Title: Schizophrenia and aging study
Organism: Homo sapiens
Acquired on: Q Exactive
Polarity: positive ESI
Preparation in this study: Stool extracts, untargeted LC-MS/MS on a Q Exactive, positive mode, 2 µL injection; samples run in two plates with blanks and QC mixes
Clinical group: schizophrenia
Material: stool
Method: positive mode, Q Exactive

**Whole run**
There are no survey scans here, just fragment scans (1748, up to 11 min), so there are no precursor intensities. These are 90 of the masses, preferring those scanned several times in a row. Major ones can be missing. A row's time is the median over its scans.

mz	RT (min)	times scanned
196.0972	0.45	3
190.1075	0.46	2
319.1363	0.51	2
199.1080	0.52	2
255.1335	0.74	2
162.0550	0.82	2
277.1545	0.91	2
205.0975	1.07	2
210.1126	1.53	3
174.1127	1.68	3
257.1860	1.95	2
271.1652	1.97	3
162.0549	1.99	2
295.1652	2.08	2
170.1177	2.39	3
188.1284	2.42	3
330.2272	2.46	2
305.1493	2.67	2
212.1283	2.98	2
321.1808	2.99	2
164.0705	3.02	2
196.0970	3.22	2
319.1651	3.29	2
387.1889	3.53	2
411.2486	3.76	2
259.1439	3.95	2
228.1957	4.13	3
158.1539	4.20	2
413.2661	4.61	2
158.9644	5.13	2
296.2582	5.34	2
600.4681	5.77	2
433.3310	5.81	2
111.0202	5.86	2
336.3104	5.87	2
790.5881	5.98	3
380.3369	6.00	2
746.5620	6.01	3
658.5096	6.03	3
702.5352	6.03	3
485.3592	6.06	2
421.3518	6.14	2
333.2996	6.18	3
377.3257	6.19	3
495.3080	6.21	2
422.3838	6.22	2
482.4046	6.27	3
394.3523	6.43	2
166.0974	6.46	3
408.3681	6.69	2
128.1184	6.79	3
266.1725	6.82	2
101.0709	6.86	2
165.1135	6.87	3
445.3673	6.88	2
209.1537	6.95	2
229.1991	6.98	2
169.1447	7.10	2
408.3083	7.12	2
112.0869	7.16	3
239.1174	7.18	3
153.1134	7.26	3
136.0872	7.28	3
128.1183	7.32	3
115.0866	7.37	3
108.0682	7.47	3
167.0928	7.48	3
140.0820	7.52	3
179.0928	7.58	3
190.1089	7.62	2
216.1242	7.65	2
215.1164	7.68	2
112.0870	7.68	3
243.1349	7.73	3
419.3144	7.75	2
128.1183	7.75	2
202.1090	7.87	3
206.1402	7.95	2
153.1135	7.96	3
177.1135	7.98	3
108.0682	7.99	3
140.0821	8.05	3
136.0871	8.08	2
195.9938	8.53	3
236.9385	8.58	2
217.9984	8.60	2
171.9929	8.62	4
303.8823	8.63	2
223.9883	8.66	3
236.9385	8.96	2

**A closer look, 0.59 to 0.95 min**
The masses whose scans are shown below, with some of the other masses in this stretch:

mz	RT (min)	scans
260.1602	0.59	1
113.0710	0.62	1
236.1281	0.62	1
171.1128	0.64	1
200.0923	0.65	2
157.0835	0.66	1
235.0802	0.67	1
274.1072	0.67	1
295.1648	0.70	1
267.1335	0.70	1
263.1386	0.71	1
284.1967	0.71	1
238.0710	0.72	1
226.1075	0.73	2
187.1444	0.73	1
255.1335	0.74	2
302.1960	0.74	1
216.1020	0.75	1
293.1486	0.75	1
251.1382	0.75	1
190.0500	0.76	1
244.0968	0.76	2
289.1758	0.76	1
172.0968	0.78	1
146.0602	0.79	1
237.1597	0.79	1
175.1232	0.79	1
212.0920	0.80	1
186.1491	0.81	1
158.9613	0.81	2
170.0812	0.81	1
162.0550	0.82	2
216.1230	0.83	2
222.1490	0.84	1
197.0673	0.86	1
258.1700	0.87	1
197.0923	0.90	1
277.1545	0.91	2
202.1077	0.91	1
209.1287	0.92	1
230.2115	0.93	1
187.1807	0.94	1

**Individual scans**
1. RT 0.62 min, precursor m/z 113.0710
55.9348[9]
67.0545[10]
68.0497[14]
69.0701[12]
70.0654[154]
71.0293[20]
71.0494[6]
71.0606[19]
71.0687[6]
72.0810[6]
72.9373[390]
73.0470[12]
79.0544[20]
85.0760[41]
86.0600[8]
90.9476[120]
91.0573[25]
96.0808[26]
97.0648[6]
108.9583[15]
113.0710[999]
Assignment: Ion formula probably C5H9N2O+.

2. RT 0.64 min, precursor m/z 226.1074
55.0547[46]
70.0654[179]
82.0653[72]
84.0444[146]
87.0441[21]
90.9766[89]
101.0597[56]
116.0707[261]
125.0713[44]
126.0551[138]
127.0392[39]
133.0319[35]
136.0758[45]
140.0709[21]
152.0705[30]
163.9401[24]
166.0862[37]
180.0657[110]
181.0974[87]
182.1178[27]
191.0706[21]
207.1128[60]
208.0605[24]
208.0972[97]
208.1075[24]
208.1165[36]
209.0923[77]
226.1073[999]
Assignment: Composition C11H16NO4+; not identified further.
Assigned peaks:
55.0547 C4H7+
70.0654 C4H8N+
82.0653 C5H8N+
84.0444 C4H6NO+
87.0441 C4H7O2+
101.0597 C5H9O2+
116.0707 C5H10NO2+
126.0551 C6H8NO2+
127.0392 C6H7O3+ loss of C5H9NO
136.0758 C8H10NO+ loss of C3H6O3
140.0709 C7H10NO2+ loss of C4H6O2
152.0705 C8H10NO2+ loss of C3H6O2
166.0862 C9H12NO2+ loss of C2H4O2
180.0657 C9H10NO3+ loss of C2H6O
182.1178 C10H16NO2+ loss of CO2
191.0706 C11H11O3+ loss of H2O + NH3
208.0972 C11H14NO3+ loss of H2O
226.1073 C11H16NO4+ (precursor)

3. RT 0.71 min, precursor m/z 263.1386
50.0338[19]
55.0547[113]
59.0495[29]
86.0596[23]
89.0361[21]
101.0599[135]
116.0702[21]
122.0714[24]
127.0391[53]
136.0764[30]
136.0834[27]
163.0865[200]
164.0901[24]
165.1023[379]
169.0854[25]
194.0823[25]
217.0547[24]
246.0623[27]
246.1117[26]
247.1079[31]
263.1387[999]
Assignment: Composition C14H19N2O3+; not identified further.
Assigned peaks:
55.0547 C4H7+
59.0495 C3H7O+
86.0596 C4H8NO+
101.0599 C5H9O2+
116.0702 C5H10NO2+
127.0391 C6H7O3+
136.0764 C8H10NO+
163.0865 C9H11N2O+
165.1023 C9H13N2O+ loss of C5H6O2
169.0854 C9H13O3+ loss of C5H6N2
246.1117 C14H16NO3+ loss of NH3
247.1079 C13H15N2O3+ loss of CH4
263.1387 C14H19N2O3+ (precursor)

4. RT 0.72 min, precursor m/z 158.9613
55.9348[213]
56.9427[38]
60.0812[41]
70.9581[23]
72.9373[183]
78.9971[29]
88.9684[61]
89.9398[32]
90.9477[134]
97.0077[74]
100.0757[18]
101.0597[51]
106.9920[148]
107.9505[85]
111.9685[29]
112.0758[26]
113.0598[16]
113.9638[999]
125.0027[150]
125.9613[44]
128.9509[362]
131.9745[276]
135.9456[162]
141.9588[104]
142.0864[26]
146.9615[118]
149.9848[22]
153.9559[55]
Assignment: Likely salt cluster ion.

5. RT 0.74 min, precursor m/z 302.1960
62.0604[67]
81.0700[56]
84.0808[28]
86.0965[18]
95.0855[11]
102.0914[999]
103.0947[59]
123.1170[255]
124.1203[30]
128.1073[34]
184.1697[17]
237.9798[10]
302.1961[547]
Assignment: [M+H]+ of C15H27NO5; best candidate, uncertain: CC1(C)CC(OC(=O)CCC(=O)O)CC(C)(C)N1CCO.
Assigned peaks:
62.0604 C2H8NO+
81.0700 C6H9+
102.0914 C5H12NO+
123.1170 C9H15+
302.1961 C15H28NO5+ (precursor)
Chance of each structure for C15H27NO5 [M+H]+:
CC1(C)CC(OC(=O)CCC(=O)O)CC(C)(C)N1CCO, p=0.66
CC1(C)CC(O)CC(C)(C)N1CCOC(=O)CCC(=O)O, p=0.05
CCON1C(C)(C)CC(OC(=O)CCC(=O)O)CC1(C)C, p=0.04
CC(O)N1C(C)(C)CC(OC(=O)CCC(=O)O)CC1(C)C, p=0.03
not listed, p=0.22

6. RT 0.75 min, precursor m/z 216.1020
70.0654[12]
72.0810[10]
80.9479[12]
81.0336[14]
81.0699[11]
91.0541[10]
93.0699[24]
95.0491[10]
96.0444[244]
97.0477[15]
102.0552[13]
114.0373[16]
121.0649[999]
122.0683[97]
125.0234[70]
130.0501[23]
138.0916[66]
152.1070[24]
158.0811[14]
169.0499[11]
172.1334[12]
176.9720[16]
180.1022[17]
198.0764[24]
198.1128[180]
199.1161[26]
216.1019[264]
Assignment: Ion formula probably C13H14NO2+.
Assigned peaks:
96.0444 C5H6NO+
121.0649 C8H9O+ loss of C5H5NO
216.1019 C13H14NO2+ (precursor)

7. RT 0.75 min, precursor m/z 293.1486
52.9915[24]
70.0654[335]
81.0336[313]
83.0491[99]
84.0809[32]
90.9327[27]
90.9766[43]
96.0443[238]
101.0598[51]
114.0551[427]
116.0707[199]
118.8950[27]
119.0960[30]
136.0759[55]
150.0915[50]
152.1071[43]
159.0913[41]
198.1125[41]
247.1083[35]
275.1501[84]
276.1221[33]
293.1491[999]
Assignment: Formula candidates: C15H21N2O4+, score 0.50. Low-mass fragments fit 159.0913 C10H11N2+, 152.1071 C9H14NO+, 150.0915 C9H12NO+, 136.0759 C8H10NO+, 116.0707 C5H10NO2+, 114.0551 C5H8NO2+, 101.0598 C5H9O2+, 96.0443 C5H6NO+, 84.0809 C5H10N+, 83.0491 C5H7O+, 81.0336 C5H5O+, 70.0654 C4H8N+.

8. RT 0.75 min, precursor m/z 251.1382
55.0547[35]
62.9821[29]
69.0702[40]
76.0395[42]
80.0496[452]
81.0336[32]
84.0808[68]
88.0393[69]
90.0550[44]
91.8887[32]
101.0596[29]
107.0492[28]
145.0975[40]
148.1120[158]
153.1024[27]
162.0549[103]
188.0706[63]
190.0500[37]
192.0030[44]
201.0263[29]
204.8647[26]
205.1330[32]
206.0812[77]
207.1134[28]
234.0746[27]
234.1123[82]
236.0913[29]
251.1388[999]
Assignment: Ion formula probably C13H19N2O3+. This scan alone may not settle the call.
Assigned peaks:
55.0547 C4H7+
69.0702 C5H9+
76.0395 C2H6NO2+
80.0496 C5H6N+
81.0336 C5H5O+
84.0808 C5H10N+
88.0393 C3H6NO2+
90.0550 C3H8NO2+
101.0596 C5H9O2+
107.0492 C7H7O+
145.0975 C6H13N2O2+
148.1120 C10H14N+
153.1024 C8H13N2O+ loss of C5H6O2
162.0549 C9H8NO2+ loss of C4H11NO
188.0706 C11H10NO2+
205.1330 C12H17N2O+ loss of CH2O2
206.0812 C11H12NO3+ loss of C2H7N
207.1134 C11H15N2O2+ loss of C2H4O
234.1123 C13H16NO3+ loss of NH3
251.1388 C13H19N2O3+ (precursor)

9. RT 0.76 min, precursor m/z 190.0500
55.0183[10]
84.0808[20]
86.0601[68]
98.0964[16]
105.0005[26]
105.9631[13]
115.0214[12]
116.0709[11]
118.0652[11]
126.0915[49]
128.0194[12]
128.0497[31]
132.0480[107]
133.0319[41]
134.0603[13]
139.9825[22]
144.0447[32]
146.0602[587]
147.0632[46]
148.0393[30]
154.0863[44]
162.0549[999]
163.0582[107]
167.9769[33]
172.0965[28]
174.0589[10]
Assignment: [M+H]+ of C10H7NO3; best candidate, uncertain: Kynurenic acid, O=C(O)c1cc(=O)c2ccccc2[nH]1. Likely class: Quinolines and derivatives.
Assigned peaks:
146.0602 C9H8NO+ loss of CO2
162.0549 C9H8NO2+ loss of CO
Chance of each structure for C10H7NO3 [M+H]+:
Kynurenic acid, O=C(O)c1cc(=O)c2ccccc2[nH]1, p=0.56
8-hydroxy-2-quinolinecarboxylic acid, O=C(O)c1ccc2cccc(O)c2n1, p=0.05
not listed, p=0.39

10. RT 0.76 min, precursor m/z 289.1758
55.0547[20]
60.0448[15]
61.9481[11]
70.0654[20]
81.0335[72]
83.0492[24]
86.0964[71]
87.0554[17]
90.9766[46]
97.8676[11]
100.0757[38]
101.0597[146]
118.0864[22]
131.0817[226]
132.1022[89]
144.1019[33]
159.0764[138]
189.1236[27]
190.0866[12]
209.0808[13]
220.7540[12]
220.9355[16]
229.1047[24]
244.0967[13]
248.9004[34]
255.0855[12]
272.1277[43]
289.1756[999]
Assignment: Composition C13H25N2O5+; not identified further.
Assigned peaks:
55.0547 C4H7+
60.0448 C2H6NO+
70.0654 C4H8N+
81.0335 C5H5O+
83.0492 C5H7O+
86.0964 C5H12N+
87.0554 C3H7N2O+
100.0757 C5H10NO+
101.0597 C5H9O2+
118.0864 C5H12NO2+
131.0817 C5H11N2O2+
132.1022 C6H14NO2+
144.1019 C7H14NO2+
159.0764 C6H11N2O3+
189.1236 C8H17N2O3+
190.0866 C11H12NO2+
289.1756 C13H25N2O5+ (precursor)

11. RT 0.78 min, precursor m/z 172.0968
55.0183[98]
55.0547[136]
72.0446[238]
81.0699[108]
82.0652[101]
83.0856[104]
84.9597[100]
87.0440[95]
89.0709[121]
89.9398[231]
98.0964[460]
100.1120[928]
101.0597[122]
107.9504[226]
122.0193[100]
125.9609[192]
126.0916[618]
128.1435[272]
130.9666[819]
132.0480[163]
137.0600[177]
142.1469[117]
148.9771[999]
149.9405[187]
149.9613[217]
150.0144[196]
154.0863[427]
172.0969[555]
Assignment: Ion C8H14NO3+, likely [M+H]+ of C8H13NO3; structure open.

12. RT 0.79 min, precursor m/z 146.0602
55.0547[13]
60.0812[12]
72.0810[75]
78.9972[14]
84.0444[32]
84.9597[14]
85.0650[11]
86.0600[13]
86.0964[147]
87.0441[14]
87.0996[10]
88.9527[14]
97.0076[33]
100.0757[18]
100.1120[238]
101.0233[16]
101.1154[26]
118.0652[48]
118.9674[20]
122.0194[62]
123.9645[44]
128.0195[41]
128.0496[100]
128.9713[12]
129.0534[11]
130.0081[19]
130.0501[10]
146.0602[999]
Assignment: Composition C9H8NO+; not identified further. This scan alone may not settle the call.

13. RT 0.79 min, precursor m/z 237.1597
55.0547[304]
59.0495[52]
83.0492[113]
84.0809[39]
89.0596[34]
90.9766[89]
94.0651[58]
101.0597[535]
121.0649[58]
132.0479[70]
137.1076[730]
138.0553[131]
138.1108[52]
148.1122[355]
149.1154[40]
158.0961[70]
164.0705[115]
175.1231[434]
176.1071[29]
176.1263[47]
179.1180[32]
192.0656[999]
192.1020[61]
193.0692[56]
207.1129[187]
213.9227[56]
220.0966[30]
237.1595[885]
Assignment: Ion formula probably C13H21N2O2+.
Assigned peaks:
55.0547 C4H7+
59.0495 C3H7O+
83.0492 C5H7O+
94.0651 C6H8N+
101.0597 C5H9O2+
121.0649 C8H9O+
137.1076 C8H13N2+
138.0553 C7H8NO2+ loss of C6H13N
148.1122 C10H14N+ loss of C3H7NO2
158.0961 C11H12N+
164.0705 C9H10NO2+ loss of C4H11N
175.1231 C11H15N2+ loss of C2H6O2
192.1020 C11H14NO2+ loss of C2H7N
207.1129 C11H15N2O2+ loss of C2H6
237.1595 C13H21N2O2+ (precursor)

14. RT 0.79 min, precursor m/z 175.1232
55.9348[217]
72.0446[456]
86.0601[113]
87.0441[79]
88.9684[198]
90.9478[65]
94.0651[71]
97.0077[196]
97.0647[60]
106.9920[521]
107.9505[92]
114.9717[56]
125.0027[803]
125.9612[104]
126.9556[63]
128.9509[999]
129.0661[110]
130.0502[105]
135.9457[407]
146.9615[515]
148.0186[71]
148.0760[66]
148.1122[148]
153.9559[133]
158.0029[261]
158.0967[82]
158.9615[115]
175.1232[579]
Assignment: Ion formula probably C11H15N2+. Possibly formed in the source. Much of the strong signal is not assigned to this ion.

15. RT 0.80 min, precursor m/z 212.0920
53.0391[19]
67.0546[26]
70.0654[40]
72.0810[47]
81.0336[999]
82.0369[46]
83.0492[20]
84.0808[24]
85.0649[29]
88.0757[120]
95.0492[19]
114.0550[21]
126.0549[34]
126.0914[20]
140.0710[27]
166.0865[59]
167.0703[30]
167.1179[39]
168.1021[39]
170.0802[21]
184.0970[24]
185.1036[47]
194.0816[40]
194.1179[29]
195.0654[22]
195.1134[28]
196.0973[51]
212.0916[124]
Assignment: [M+H]+ of C10H13NO4; best candidate, uncertain: 1-(furan-2-ylmethyl)-4-hydroxypyrrolidine-2-carboxylic acid, O=C(O)C1CC(O)CN1Cc1ccco1.
Assigned peaks:
72.0810 C4H10N+
81.0336 C5H5O+
88.0757 C4H10NO+
166.0865 C9H12NO2+ loss of CH2O2
212.0916 C10H14NO4+ (precursor)
Chance of each structure for C10H13NO4 [M+H]+:
1-(furan-2-ylmethyl)-4-hydroxypyrrolidine-2-carboxylic acid, O=C(O)C1CC(O)CN1Cc1ccco1, p=0.52
3-(furan-2-ylmethylamino)-4-oxopentanoic acid, CC(=O)C(CC(=O)O)NCc1ccco1, p=0.04
5-(furan-2-ylmethylamino)-5-oxopentanoic acid, O=C(O)CCCC(=O)NCc1ccco1, p=0.04
not listed, p=0.40

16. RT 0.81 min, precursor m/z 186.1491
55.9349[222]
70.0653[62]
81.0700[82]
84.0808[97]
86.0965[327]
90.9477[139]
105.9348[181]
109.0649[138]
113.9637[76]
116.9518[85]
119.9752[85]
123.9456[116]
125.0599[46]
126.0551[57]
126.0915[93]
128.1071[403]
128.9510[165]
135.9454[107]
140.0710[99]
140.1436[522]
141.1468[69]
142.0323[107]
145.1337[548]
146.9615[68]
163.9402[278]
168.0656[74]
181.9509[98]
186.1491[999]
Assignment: Ion C10H20NO2+, likely [M+H]+ of C10H19NO2; structure open.

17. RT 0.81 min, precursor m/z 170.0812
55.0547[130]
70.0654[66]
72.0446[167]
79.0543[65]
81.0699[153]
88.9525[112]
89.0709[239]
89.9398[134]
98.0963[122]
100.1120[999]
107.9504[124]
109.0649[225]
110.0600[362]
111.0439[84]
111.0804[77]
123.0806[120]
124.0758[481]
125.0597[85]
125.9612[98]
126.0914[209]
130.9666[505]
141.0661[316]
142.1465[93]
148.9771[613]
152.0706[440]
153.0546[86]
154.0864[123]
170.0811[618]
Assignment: Ion C8H12NO3+, likely [M+H]+ of C8H11NO3; structure open.

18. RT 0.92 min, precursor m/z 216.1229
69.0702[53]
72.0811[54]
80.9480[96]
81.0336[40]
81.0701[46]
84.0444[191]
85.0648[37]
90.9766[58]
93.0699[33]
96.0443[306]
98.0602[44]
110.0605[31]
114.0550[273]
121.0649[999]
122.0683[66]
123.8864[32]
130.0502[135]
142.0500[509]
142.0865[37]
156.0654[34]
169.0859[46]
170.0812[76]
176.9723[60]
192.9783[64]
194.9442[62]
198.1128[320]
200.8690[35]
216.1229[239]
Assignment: Ion C10H18NO4+, likely [M+H]+ of C10H17NO4; structure open.
Assigned peaks:
69.0702 C5H9+
72.0811 C4H10N+
81.0701 C6H9+
84.0444 C4H6NO+
96.0443 C5H6NO+
98.0602 C5H8NO+
114.0550 C5H8NO2+
121.0649 C8H9O+
130.0502 C5H8NO3+ loss of C5H10O
142.0500 C6H8NO3+ loss of C4H10O
169.0859 C9H13O3+ loss of CH5NO
170.0812 C8H12NO3+ loss of C2H6O
198.1128 C10H16NO3+ loss of H2O
216.1229 C10H18NO4+ (precursor)
Chance of each structure for C10H17NO4 [M+H]+:
CC(C)(O)CCN1C(=O)CCC1C(=O)O, p=0.42
not listed, p=0.58

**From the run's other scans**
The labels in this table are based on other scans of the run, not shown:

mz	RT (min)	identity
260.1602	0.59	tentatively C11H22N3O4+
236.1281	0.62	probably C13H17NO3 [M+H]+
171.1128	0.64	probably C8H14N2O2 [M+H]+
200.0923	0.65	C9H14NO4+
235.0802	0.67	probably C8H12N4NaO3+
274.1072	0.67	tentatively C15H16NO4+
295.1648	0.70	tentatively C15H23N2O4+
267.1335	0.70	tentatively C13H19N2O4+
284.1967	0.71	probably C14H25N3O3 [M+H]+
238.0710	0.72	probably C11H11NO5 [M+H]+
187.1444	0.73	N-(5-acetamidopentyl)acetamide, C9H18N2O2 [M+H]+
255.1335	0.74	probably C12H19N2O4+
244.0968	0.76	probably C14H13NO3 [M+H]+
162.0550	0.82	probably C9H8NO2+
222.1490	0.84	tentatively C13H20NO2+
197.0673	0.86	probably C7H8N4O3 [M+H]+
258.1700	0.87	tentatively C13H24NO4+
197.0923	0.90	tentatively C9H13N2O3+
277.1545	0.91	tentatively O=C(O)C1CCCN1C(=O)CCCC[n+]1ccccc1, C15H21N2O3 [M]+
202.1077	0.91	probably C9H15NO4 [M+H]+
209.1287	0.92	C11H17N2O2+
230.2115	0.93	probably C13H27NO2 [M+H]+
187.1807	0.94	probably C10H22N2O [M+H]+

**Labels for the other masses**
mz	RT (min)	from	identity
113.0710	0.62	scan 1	tentatively C5H9N2O+
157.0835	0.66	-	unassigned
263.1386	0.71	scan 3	C14H19N2O3+
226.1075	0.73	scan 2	C11H16NO4+
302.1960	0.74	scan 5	tentatively CC1(C)CC(OC(=O)CCC(=O)O)CC(C)(C)N1CCO, C15H27NO5 [M+H]+, usually a lab contaminant
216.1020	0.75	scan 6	tentatively C13H14NO2+
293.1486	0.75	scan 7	unassigned
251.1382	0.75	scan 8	tentatively C13H19N2O3+
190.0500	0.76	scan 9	tentatively Kynurenic acid, C10H7NO3 [M+H]+
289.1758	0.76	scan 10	C13H25N2O5+
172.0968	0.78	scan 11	probably C8H13NO3 [M+H]+
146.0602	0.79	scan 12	probably C9H8NO+
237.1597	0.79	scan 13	tentatively C13H21N2O2+
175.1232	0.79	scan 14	tentatively C11H15N2+ (the spectrum may be mixed)
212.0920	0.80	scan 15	tentatively 1-(furan-2-ylmethyl)-4-hydroxypyrrolidine-2-carboxylic acid, C10H13NO4 [M+H]+
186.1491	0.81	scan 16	probably C10H19NO2 [M+H]+
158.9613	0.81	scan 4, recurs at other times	probably a salt cluster ion (perhaps background, or a peak's tail)
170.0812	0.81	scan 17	probably C8H11NO3 [M+H]+
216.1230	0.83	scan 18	probably C10H17NO4 [M+H]+